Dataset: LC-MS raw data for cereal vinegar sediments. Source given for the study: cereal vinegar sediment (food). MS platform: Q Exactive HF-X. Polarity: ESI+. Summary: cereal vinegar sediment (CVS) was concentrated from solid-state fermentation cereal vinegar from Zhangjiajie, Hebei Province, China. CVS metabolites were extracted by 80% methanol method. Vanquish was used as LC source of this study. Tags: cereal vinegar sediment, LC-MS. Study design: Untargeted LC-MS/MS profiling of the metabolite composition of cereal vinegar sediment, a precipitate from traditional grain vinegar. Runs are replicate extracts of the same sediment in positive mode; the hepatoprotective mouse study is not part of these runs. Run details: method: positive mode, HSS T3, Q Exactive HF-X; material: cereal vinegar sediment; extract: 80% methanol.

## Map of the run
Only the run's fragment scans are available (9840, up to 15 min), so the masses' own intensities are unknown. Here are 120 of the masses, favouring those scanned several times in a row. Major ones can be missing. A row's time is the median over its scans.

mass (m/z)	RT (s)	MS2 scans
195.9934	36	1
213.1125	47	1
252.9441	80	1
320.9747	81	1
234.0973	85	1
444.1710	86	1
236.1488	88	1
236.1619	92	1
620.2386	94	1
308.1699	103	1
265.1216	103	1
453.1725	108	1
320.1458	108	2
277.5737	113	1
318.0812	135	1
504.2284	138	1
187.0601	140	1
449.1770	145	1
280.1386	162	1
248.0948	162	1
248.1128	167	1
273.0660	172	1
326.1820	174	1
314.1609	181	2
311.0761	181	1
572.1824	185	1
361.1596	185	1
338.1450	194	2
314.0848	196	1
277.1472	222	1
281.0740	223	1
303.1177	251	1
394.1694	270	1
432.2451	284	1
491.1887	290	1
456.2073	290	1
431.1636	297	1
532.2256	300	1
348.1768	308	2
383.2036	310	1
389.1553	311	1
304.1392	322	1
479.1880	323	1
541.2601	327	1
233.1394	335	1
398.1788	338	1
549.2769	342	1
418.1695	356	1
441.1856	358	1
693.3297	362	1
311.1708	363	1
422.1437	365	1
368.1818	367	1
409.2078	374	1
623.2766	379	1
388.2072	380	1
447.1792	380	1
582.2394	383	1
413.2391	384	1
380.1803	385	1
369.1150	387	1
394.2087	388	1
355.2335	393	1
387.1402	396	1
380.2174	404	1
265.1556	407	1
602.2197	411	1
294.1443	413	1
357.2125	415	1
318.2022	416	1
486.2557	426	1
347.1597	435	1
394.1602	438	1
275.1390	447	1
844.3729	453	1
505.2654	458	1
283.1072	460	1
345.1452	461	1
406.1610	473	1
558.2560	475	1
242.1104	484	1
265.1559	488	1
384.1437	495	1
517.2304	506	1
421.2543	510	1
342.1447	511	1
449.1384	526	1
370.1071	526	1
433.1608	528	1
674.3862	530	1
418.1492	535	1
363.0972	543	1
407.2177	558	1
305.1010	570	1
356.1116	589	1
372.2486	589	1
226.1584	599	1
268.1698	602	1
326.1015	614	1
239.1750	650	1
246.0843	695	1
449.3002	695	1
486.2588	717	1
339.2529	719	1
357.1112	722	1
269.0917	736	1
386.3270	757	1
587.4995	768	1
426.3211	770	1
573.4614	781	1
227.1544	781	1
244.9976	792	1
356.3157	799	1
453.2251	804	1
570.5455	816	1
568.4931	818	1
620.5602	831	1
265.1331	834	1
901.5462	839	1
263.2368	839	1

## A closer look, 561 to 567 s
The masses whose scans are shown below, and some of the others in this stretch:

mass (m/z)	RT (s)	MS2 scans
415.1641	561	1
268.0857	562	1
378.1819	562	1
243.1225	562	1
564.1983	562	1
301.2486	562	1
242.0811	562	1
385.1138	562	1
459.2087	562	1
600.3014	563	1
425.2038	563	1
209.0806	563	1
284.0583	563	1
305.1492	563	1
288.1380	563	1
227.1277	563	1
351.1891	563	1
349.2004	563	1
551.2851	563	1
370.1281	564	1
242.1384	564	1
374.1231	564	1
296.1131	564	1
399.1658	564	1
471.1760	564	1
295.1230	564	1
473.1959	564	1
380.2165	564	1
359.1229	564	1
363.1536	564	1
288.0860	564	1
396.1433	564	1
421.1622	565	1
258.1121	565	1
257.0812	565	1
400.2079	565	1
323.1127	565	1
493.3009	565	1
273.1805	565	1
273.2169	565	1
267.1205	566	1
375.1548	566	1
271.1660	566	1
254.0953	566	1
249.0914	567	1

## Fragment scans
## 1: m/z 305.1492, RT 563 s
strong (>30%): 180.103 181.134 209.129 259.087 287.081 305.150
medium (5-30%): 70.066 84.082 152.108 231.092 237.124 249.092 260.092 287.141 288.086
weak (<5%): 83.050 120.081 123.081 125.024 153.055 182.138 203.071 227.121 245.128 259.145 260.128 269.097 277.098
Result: Likely formula C16H20N2O4 ([M+H]+, ion C16H21N2O4+). Estimated probability 0.85.
Peak assignments: 70.066 C4H8N+ | 83.050 C5H7O+ | 84.082 C5H10N+ | 120.081 C8H10N+ (C8H11NO4 lost) | 125.024 C6H5O3+ (C10H16N2O lost) | 152.108 C9H14NO+ (C7H7NO3 lost) | 180.103 C10H14NO2+ (C6H7NO2 lost) | 181.134 C10H17N2O+ (C6H4O3 lost) | 209.129 C11H17N2O2+ (C5H4O2 lost) | 237.124 C12H17N2O3+ (C4H4O lost) | 287.141 C16H19N2O3+ (H2O lost) | 305.150 C16H21N2O4+ precursor

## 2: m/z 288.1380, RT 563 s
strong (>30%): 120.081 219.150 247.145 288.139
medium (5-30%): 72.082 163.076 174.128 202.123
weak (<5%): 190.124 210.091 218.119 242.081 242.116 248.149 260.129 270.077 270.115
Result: Low-mass fragments fit 174.128 C12H16N+, 120.081 C8H10N+, 72.082 C4H10N+.

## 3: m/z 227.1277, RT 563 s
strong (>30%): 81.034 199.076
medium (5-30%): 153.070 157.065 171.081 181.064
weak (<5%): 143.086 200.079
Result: Likely formula C12H18O4 ([M+H]+, ion C12H19O4+). Estimated probability 0.86.
Peak assignments: 81.034 C5H5O+ (C7H14O3 lost) | 143.086 C11H11+ | 157.065 C11H9O+

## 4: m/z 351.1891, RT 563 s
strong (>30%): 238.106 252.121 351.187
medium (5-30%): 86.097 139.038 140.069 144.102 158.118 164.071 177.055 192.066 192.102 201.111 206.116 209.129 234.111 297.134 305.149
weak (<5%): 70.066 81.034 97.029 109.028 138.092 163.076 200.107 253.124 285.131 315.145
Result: Low-mass fragments fit 158.118 C8H16NO2+, 144.102 C7H14NO2+, 86.097 C5H12N+.

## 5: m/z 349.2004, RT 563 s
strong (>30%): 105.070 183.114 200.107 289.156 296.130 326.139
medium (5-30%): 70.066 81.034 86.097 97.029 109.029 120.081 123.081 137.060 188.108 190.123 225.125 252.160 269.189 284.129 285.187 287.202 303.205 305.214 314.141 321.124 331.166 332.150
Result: Low-mass fragments fit 123.081 C8H11O+, 120.081 C8H10N+, 109.029 C6H5O2+, 105.070 C8H9+, 97.029 C5H5O2+, 86.097 C5H12N+, 81.034 C5H5O+, 70.066 C4H8N+.

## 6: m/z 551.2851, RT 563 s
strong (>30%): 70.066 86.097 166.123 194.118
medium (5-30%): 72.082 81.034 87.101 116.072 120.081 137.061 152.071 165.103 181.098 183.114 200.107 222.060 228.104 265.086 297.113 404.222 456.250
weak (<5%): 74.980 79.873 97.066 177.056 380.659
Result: Low-mass fragments fit 166.123 C10H16NO+, 165.103 C9H13N2O+, 152.071 C8H10NO2+, 137.061 C8H9O2+, 120.081 C8H10N+, 116.072 C5H10NO2+, 86.097 C5H12N+, 70.066 C4H8N+.

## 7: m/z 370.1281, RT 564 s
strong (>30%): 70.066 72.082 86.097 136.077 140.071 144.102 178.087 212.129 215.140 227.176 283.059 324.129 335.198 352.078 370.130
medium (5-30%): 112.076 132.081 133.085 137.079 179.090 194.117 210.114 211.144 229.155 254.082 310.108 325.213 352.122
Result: Losses from the precursor: C2H4O2 to 310.108. Ranked ion formulas (unconfirmed): C20H20NO6+ 0.59. Top candidate: [M+H]+ of C20H19NO6. If C20H20NO6+: fragments: 310.108 C18H16NO4+, 254.082 C15H12NO3+, 178.087 C10H12NO2+, 140.071 C7H10NO2+, 136.077 C8H10NO+, 132.081 C9H10N+, 112.076 C6H10NO+, 86.097 C5H12N+, 72.082 C4H10N+, 70.066 C4H8N+.

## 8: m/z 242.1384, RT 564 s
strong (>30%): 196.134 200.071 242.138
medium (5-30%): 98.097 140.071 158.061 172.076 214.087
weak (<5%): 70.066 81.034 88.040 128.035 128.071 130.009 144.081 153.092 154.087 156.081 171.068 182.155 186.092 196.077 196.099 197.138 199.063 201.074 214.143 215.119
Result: Losses from the precursor: CH2O2 to 196.134. Low-mass fragments fit 140.071 C7H10NO2+, 128.071 C6H10NO2+, 98.097 C6H12N+.

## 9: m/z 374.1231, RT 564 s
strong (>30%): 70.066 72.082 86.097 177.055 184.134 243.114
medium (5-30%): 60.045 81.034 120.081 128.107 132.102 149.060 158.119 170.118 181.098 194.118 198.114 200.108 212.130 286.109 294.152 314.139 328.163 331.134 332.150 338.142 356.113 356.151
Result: Low-mass fragments fit 170.118 C9H16NO2+, 158.119 C8H16NO2+, 132.102 C6H14NO2+, 128.107 C7H14NO+, 120.081 C8H10N+, 86.097 C5H12N+, 81.034 C5H5O+, 70.066 C4H8N+.

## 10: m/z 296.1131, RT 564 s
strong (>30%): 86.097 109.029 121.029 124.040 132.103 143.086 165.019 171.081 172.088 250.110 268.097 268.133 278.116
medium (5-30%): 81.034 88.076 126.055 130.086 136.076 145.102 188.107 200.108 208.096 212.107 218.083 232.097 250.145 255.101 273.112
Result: Likely formula C14H17NO6 ([M+H]+, ion C14H18NO6+). Estimated probability 0.84.
Peak assignments: 81.034 C5H5O+ | 86.097 C5H12N+ | 88.076 C4H10NO+ | 109.029 C6H5O2+ (C8H13NO4 lost) | 121.029 C7H5O2+ (C7H13NO4 lost) | 124.040 C6H6NO2+ (C8H12O4 lost) | 126.055 C6H8NO2+ (C8H10O4 lost) | 130.086 C6H12NO2+ (C8H6O4 lost) | 132.103 C6H14NO2+ (C8H4O4 lost) | 136.076 C8H10NO+ (C6H8O5 lost) | 143.086 C11H11+ (C3H7NO6 lost) | 145.102 C11H13+ (C3H5NO6 lost) | 165.019 C8H5O4+ (C6H13NO2 lost) | 171.081 C12H11O+ (C2H7NO5 lost) | 172.088 C12H12O+• | 188.107 C12H14NO+ (C2H4O5 lost) | 200.108 C13H14NO+ (CH4O5 lost) | 218.083 C12H12NO3+ (C2H6O3 lost) | 232.097 C13H14NO3+ (CH2O2 + H2O lost)

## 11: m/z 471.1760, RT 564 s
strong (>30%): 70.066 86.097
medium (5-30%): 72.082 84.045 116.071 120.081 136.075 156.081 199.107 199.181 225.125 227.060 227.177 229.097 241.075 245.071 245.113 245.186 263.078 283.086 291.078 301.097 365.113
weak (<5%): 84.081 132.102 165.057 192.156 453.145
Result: Low-mass fragments fit 120.081 C8H10N+, 116.071 C5H10NO2+, 86.097 C5H12N+, 84.045 C4H6NO+, 72.082 C4H10N+, 70.066 C4H8N+.

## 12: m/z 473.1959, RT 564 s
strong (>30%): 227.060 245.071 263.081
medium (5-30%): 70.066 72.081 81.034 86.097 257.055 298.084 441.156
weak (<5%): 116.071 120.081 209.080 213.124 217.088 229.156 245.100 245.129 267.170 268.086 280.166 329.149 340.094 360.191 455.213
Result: Low-mass fragments fit 86.097 C5H12N+, 81.034 C5H5O+, 72.081 C4H10N+, 70.066 C4H8N+.

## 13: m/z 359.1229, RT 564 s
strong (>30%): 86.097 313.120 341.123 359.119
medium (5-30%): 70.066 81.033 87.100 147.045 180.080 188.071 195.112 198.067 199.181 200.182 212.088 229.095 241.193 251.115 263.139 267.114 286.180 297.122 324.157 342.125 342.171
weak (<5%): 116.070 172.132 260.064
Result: Losses from the precursor: CH2O2 to 313.120. Low-mass fragments fit 86.097 C5H12N+, 81.033 C5H5O+, 70.066 C4H8N+.

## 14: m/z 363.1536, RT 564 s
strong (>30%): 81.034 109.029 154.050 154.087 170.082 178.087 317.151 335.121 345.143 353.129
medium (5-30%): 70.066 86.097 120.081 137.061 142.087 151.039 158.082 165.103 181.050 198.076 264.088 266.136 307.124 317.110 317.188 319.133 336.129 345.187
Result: Low-mass fragments fit 170.082 C8H12NO3+, 165.103 C9H13N2O+, 158.082 C7H12NO3+, 154.087 C8H12NO2+, 154.050 C7H8NO3+, 142.087 C7H12NO2+, 137.061 C8H9O2+, 120.081 C8H10N+, 109.029 C6H5O2+, 86.097 C5H12N+, 81.034 C5H5O+, 70.066 C4H8N+.

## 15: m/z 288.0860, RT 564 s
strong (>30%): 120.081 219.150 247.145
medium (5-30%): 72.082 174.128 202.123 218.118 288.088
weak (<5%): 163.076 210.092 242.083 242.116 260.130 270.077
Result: Low-mass fragments fit 120.081 C8H10N+, 72.082 C4H10N+.

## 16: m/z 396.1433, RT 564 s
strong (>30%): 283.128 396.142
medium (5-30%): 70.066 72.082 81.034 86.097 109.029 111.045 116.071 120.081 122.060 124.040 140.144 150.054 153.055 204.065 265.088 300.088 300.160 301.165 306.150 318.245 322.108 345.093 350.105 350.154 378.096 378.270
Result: Low-mass fragments fit 140.144 C9H18N+, 124.040 C6H6NO2+, 122.060 C7H8NO+, 120.081 C8H10N+, 116.071 C5H10NO2+, 111.045 C6H7O2+, 109.029 C6H5O2+, 86.097 C5H12N+, 81.034 C5H5O+, 72.082 C4H10N+.

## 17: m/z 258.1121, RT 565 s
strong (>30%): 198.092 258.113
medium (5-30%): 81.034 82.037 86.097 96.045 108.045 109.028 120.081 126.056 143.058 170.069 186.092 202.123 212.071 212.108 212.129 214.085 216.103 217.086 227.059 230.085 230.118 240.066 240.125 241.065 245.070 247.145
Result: The ion is C15H16NO3+. Estimated probability 1.00.
Peak assignments: 81.034 C5H5O+ (C10H11NO2 lost) | 96.045 C5H6NO+ (C10H10O2 lost) | 108.045 C6H6NO+ (C9H10O2 lost) | 109.028 C6H5O2+ (C9H11NO lost) | 120.081 C8H10N+ (C7H6O3 lost) | 126.056 C6H8NO2+ (C9H8O lost) | 186.092 C12H12NO+ (C3H4O2 lost) | 198.092 C13H12NO+ (C2H4O2 lost) | 202.123 C13H16NO+ (C2O2 lost) | 212.071 C13H10NO2+ (C2H6O lost) | 212.108 C14H14NO+ (CH2O2 lost) | 216.103 C13H14NO2+ (C2H2O lost) | 217.086 C13H13O3+ (C2H3N lost) | 230.118 C14H16NO2+ (CO lost) | 258.113 C15H16NO3+ precursor

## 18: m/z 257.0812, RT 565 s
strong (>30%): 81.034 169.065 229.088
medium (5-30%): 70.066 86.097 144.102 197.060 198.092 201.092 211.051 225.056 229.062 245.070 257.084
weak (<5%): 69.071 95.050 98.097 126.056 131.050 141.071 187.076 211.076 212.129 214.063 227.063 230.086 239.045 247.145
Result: The ion is C15H13O4+. Estimated probability 1.00.
Peak assignments: 81.034 C5H5O+ (C10H8O3 lost) | 95.050 C6H7O+ (C9H6O3 lost) | 141.071 C11H9+ (C4H4O4 lost) | 169.065 C12H9O+ (C3H4O3 lost) | 187.076 C12H11O2+ (C3H2O2 lost) | 197.060 C13H9O2+ (C2H4O2 lost) | 201.092 C13H13O2+ (C2O2 lost) | 225.056 C14H9O3+ (CH4O lost) | 229.088 C14H13O3+ (CO lost) | 257.084 C15H13O4+ precursor

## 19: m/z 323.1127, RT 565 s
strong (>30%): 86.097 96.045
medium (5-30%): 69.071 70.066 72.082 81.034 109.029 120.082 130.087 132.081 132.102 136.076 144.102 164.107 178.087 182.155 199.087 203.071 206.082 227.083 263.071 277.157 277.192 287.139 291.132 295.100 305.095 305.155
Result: Low-mass fragments fit 136.076 C8H10NO+, 132.102 C6H14NO2+, 132.081 C9H10N+, 130.087 C6H12NO2+, 120.082 C8H10N+, 109.029 C6H5O2+, 96.045 C5H6NO+, 86.097 C5H12N+, 81.034 C5H5O+, 70.066 C4H8N+, 69.071 C5H9+.

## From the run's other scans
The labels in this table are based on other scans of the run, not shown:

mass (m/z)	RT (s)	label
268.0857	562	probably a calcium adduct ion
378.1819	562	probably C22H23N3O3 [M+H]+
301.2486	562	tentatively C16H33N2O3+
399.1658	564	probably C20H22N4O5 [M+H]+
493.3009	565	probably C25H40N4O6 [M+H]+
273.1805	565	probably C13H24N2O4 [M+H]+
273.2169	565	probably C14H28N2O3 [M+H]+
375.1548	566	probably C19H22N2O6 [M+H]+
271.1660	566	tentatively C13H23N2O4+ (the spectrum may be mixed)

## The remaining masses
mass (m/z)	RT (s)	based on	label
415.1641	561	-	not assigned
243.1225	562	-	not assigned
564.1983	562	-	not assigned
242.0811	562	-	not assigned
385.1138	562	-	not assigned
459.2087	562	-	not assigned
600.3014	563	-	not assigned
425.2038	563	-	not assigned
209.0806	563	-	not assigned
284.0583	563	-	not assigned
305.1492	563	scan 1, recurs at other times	probably C16H20N2O4 [M+H]+ (perhaps background, or a peak's tail)
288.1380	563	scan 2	not assigned
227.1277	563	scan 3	probably C12H18O4 [M+H]+
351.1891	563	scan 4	not assigned
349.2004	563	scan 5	not assigned
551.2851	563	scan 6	not assigned
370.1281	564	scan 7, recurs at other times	not assigned (perhaps background, or a peak's tail)
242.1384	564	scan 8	not assigned
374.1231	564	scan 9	not assigned
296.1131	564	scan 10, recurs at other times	probably C14H17NO6 [M+H]+ (perhaps background, or a peak's tail)
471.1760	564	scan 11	not assigned
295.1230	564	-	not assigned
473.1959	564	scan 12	not assigned
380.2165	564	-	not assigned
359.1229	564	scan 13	not assigned
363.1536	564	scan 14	not assigned
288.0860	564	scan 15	not assigned
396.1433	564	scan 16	not assigned
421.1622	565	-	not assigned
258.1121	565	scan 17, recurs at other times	C15H16NO3+ (perhaps background, or a peak's tail)
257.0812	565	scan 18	C15H13O4+
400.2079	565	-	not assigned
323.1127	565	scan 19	not assigned
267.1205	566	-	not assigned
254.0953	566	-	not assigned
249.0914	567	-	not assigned